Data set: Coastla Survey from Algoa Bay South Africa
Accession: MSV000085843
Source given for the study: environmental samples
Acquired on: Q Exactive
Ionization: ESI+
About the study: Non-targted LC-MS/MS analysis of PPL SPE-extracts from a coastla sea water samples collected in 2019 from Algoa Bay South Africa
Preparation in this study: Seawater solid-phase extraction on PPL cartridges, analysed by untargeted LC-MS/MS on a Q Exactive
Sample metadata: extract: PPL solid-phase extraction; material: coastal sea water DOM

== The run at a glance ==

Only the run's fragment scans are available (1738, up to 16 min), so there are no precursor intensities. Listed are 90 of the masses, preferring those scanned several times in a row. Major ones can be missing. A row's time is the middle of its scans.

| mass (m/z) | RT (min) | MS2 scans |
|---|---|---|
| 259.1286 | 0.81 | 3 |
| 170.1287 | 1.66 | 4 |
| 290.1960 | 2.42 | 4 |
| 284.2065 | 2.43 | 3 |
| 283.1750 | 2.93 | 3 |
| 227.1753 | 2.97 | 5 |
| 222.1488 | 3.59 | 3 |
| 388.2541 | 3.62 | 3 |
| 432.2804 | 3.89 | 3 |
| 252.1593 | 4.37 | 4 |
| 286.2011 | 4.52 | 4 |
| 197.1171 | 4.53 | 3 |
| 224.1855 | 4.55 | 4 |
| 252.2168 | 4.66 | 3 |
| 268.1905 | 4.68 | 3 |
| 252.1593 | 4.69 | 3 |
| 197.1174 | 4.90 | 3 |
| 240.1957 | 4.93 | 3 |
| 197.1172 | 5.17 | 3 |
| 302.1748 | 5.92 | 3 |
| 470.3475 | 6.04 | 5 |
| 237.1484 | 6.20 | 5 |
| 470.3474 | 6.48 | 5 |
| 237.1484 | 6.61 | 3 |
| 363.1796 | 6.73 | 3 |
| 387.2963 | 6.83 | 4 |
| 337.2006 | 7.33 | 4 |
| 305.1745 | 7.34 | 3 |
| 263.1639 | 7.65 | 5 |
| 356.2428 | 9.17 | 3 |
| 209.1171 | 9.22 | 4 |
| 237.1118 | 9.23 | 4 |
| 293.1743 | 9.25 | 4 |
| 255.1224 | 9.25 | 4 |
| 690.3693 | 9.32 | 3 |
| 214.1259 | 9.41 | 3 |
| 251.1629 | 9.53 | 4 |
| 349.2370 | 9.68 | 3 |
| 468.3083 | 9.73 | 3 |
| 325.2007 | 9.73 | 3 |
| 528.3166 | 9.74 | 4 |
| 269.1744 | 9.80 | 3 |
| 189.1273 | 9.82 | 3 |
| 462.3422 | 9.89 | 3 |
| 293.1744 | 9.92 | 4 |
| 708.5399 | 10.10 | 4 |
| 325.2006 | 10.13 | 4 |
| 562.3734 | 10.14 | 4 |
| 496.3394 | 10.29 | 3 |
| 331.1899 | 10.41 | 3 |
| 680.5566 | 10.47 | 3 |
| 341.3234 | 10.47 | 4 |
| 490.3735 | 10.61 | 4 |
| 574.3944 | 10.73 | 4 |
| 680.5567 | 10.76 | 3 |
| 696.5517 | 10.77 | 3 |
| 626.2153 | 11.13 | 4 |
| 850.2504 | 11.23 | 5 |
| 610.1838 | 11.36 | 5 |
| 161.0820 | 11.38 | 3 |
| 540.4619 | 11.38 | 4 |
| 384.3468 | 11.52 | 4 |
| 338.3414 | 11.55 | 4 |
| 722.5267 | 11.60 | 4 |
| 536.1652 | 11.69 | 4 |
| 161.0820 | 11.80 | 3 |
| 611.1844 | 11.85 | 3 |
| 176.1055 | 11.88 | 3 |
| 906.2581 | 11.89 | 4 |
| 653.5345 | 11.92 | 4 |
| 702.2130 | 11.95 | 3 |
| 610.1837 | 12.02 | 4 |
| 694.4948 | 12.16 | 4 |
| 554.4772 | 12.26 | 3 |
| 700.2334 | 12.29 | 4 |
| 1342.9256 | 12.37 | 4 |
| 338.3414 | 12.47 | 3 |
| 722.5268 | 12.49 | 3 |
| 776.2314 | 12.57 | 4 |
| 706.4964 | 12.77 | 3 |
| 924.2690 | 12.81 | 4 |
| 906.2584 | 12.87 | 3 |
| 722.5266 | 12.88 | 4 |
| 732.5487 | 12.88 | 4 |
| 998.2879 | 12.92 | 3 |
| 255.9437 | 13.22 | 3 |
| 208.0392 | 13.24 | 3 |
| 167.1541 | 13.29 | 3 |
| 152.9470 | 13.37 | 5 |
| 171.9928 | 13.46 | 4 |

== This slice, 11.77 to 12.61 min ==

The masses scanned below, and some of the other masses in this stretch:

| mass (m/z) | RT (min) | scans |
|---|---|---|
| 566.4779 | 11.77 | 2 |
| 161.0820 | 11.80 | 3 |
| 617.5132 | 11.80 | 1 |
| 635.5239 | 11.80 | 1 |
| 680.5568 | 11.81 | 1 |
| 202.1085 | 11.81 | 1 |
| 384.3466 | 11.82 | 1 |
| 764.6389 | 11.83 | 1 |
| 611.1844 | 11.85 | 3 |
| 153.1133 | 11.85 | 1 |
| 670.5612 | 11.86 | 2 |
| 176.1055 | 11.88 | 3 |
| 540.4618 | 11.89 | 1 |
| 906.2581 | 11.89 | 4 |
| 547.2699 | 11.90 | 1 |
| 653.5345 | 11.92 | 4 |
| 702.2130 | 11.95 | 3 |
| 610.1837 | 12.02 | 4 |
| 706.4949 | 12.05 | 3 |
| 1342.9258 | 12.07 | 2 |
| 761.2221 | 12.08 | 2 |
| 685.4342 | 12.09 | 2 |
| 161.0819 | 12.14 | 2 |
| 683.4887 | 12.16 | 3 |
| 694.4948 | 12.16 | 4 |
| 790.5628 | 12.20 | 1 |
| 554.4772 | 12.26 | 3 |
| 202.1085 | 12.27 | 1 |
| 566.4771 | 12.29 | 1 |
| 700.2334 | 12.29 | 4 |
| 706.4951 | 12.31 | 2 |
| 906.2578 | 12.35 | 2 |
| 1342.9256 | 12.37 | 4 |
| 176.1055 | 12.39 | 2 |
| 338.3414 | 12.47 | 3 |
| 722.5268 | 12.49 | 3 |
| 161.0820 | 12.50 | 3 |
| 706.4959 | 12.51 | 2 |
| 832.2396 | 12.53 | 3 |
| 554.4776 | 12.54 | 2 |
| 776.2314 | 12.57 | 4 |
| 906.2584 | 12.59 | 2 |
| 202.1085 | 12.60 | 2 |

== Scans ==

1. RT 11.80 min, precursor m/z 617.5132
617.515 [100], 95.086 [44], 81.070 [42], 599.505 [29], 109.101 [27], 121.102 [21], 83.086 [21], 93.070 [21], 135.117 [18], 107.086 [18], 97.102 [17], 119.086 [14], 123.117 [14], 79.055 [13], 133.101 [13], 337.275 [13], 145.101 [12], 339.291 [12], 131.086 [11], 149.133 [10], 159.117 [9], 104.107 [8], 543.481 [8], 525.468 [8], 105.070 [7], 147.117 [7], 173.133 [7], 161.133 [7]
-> Tentative composition C39H69O5+.

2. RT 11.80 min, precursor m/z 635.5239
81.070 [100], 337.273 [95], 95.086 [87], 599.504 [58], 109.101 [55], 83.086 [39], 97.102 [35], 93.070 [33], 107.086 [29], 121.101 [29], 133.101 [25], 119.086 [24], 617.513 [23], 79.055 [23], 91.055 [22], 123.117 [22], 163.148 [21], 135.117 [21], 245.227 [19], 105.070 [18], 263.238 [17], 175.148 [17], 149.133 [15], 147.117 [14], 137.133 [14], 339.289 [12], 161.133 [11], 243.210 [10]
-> Likely formula C39H70O6 ([M+H]+, ion C39H71O6+). Class: Fatty Acyls.

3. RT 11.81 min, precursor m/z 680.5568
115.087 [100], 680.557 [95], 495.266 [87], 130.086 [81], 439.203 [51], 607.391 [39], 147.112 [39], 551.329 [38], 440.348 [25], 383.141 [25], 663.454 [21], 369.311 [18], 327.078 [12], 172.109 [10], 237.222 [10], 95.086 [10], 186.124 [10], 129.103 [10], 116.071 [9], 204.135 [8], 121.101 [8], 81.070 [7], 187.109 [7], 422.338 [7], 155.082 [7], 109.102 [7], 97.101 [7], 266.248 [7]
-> Low-mass fragments fit 172.109 C7H14N3O2+, 129.103 C6H13N2O+, 116.071 C5H10NO2+, 115.087 C5H11N2O+, 95.086 C7H11+. Formula: undetermined. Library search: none.

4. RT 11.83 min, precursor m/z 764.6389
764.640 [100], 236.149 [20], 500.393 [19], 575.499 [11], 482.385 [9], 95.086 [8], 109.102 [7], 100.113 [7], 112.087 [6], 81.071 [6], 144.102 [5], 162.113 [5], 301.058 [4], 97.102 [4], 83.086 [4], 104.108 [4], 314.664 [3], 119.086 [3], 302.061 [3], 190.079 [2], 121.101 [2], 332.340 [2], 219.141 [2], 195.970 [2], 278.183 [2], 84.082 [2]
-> Level 3: DGTS 36:2 | C46H85NO7 | [M+H]+.

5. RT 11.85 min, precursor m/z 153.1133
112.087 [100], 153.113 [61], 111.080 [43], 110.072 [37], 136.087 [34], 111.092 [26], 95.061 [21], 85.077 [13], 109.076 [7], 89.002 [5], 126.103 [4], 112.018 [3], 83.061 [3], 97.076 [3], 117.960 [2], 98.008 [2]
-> Composition C7H13N4+; not identified further.

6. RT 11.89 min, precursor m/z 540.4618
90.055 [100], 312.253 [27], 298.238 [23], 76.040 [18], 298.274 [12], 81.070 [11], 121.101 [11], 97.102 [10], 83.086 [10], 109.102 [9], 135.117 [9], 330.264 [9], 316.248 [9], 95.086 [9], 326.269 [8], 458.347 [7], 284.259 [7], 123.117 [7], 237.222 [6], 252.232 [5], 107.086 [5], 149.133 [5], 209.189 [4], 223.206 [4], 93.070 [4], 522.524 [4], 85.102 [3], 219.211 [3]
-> Composition C32H62NO5+; not identified further.

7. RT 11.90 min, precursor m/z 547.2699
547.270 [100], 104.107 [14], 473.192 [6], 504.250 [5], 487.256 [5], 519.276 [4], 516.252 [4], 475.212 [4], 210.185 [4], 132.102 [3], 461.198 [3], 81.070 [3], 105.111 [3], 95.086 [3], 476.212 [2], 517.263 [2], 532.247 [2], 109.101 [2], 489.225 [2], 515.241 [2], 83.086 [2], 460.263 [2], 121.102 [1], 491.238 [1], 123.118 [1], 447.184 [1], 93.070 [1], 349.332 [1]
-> Neutral losses: CO to 519.276. Low-mass fragments fit 132.102 C6H14NO2+, 109.101 C8H13+, 104.107 C5H14NO+, 95.086 C7H11+, 81.070 C6H9+. Often a marker: 104.107 (choline); isomers are possible. Formula: undetermined. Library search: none.

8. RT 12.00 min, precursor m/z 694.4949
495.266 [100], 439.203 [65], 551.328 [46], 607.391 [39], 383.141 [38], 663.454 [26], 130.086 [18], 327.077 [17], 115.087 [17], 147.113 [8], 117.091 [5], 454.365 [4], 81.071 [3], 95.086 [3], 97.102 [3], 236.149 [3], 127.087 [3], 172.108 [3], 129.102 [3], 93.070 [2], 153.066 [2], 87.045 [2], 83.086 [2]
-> Neutral losses: CH5N to 663.454. Low-mass fragments fit 115.087 C5H11N2O+. Formula: undetermined. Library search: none.

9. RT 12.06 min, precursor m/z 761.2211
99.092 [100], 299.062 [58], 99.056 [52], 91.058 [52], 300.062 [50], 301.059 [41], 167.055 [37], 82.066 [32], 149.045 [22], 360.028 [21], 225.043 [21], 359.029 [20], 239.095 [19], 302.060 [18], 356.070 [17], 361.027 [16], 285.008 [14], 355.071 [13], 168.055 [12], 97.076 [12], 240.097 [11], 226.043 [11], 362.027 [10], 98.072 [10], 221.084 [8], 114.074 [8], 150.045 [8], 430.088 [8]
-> Low-mass fragments fit 149.045 C5H9O5+, 99.092 C5H11N2+, 99.056 C4H7N2O+, 97.076 C5H9N2+, 82.066 C5H8N+. Formula: undetermined. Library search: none.

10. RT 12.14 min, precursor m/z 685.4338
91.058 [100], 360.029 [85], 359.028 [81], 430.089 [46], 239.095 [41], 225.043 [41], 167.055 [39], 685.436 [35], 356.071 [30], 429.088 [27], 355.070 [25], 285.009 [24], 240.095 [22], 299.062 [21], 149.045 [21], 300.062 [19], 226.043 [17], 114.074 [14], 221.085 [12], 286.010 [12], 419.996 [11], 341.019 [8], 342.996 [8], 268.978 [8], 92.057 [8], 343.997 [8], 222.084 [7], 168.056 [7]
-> Tentative composition C42H63NaO4P+. This ion alone may not settle the call.

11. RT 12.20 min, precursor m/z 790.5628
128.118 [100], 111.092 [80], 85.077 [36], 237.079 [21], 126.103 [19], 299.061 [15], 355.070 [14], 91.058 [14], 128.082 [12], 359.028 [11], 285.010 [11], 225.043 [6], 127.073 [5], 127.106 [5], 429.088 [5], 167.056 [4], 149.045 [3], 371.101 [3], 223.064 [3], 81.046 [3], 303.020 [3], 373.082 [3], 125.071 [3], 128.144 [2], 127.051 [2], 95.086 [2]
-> Low-mass fragments fit 128.118 C6H14N3+, 128.082 C5H10N3O+, 126.103 C6H12N3+, 111.092 C6H11N2+, 85.077 C4H9N2+. Formula: undetermined. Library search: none.

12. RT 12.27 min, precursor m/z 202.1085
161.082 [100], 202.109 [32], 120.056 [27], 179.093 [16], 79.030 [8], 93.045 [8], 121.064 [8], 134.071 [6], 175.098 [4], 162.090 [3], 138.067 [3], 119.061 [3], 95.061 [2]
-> Composition C10H12N5+; not identified further.

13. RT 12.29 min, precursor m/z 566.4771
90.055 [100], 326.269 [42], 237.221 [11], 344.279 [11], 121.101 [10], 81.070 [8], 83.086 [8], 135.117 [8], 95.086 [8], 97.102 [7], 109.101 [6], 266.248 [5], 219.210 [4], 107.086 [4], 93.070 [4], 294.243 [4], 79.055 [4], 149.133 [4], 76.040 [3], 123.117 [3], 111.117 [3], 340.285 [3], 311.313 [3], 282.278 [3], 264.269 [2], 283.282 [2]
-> Likely formula C34H63NO5 ([M+H]+, ion C34H64NO5+).
Possible structures for C34H63NO5 [M+H]+ (probability):
COC(=O)CNC(=O)CC(CCCCCCCCCCC(C)C)OC(=O)CCC=CCCCCCCCC(C)C (in silico), p=14%
not listed, p=86%

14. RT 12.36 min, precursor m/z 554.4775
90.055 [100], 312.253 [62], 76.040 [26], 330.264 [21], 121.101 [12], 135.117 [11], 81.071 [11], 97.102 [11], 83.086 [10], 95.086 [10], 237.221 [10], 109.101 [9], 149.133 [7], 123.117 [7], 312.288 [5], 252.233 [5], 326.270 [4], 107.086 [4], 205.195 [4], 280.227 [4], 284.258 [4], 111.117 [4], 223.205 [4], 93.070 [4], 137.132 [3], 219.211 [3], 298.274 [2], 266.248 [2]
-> Composition C33H64NO5+; not identified further. Class: Carboxylic acids and derivatives.

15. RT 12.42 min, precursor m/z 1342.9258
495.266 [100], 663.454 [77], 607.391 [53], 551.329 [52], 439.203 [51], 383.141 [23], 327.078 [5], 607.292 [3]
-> Composition C84H130NO8P2+; not identified further. This ion alone may not settle the call. Some main peaks are unassigned, so the spectrum may be mixed.

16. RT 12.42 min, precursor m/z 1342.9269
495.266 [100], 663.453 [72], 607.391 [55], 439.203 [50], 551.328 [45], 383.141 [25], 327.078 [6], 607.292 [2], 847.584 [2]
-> Likely Tris(2,4-di-tert-butylphenyl)phosphate, CC(C)(C)c1ccc(OP(=O)(Oc2ccc(C(C)(C)C)cc2C(C)(C)C)Oc2ccc(C(C)(C)C)cc2C(C)(C)C)c(C(C)(C)C)c1 (C42H63O4P, [2M+NH4]+). This ion alone may not settle the call.

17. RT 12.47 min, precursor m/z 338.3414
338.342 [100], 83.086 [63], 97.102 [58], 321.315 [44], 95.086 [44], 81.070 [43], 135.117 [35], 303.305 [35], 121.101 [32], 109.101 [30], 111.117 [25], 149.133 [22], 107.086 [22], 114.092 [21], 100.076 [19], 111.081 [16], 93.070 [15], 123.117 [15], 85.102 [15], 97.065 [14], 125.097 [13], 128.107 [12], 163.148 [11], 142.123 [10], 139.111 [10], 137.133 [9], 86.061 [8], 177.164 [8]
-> Neutral losses: NH3 to 321.315, H2O + NH3 to 303.305. Likely formula C22H43NO ([M+H]+, ion C22H44NO+). Class: Fatty Acyls.

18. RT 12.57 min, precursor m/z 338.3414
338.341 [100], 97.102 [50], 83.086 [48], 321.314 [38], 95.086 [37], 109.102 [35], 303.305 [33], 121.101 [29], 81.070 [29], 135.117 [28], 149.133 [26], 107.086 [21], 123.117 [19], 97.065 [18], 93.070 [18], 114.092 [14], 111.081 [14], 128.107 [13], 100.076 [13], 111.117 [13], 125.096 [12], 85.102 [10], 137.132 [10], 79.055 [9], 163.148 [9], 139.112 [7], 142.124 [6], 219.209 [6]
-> Neutral losses: H2O + NH3 to 303.305. Likely formula C22H43NO ([M+H]+, ion C22H44NO+).

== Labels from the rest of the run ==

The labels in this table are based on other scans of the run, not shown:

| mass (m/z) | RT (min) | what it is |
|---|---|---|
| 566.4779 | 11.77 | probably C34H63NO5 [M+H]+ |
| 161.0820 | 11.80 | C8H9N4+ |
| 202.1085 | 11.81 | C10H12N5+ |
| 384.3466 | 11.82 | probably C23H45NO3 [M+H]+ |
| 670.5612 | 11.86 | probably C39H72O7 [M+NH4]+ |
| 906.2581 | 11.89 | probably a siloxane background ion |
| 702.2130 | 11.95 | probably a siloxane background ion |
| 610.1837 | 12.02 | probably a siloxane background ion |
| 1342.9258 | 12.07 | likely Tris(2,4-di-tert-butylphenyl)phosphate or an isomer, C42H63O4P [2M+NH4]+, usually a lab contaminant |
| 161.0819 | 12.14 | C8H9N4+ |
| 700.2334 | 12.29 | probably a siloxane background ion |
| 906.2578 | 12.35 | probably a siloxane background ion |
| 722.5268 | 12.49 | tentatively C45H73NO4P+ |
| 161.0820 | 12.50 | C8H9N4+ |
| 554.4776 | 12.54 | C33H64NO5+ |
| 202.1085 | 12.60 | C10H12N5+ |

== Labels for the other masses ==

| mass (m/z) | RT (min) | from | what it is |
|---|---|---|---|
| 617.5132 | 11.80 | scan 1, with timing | probably [M+H-H2O]+ of the molecule that gives 635.5239 (C39H70O6) |
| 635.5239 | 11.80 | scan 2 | probably C39H70O6 [M+H]+ |
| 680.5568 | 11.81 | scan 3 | unknown |
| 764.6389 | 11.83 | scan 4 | DGTS 36:2, C46H85NO7 [M+H]+ |
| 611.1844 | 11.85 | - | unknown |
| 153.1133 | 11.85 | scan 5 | C7H13N4+ |
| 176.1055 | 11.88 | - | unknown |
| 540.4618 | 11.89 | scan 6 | C32H62NO5+ |
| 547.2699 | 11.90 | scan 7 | unknown |
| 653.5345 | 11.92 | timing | probably [M+H]+ of the molecule that gives 670.5612 (C39H72O7) |
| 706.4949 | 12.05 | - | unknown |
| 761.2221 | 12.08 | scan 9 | unknown |
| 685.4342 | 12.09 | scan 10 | tentatively C42H63NaO4P+ |
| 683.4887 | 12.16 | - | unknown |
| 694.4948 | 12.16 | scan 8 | unknown |
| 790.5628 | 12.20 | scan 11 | unknown |
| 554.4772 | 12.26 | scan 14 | C33H64NO5+ |
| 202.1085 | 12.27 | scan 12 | C10H12N5+ |
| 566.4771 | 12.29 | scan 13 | probably C34H63NO5 [M+H]+ |
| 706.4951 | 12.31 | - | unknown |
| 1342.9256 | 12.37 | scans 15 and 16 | likely Tris(2,4-di-tert-butylphenyl)phosphate, C42H63O4P [2M+NH4]+, usually a lab contaminant |
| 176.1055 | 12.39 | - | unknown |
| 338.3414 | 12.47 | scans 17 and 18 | probably C22H43NO [M+H]+ |
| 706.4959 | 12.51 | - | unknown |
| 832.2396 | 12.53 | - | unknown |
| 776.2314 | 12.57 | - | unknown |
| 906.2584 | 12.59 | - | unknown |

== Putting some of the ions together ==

- At 11.80 min, 2 masses probably come from one molecule, C39H70O6: 635.5239 [M+H]+ and 617.5132 [M+H-H2O]+.
- At 11.86 min, 2 masses probably come from one molecule, C39H72O7: 670.5612 [M+NH4]+ and 653.5345 [M+H]+.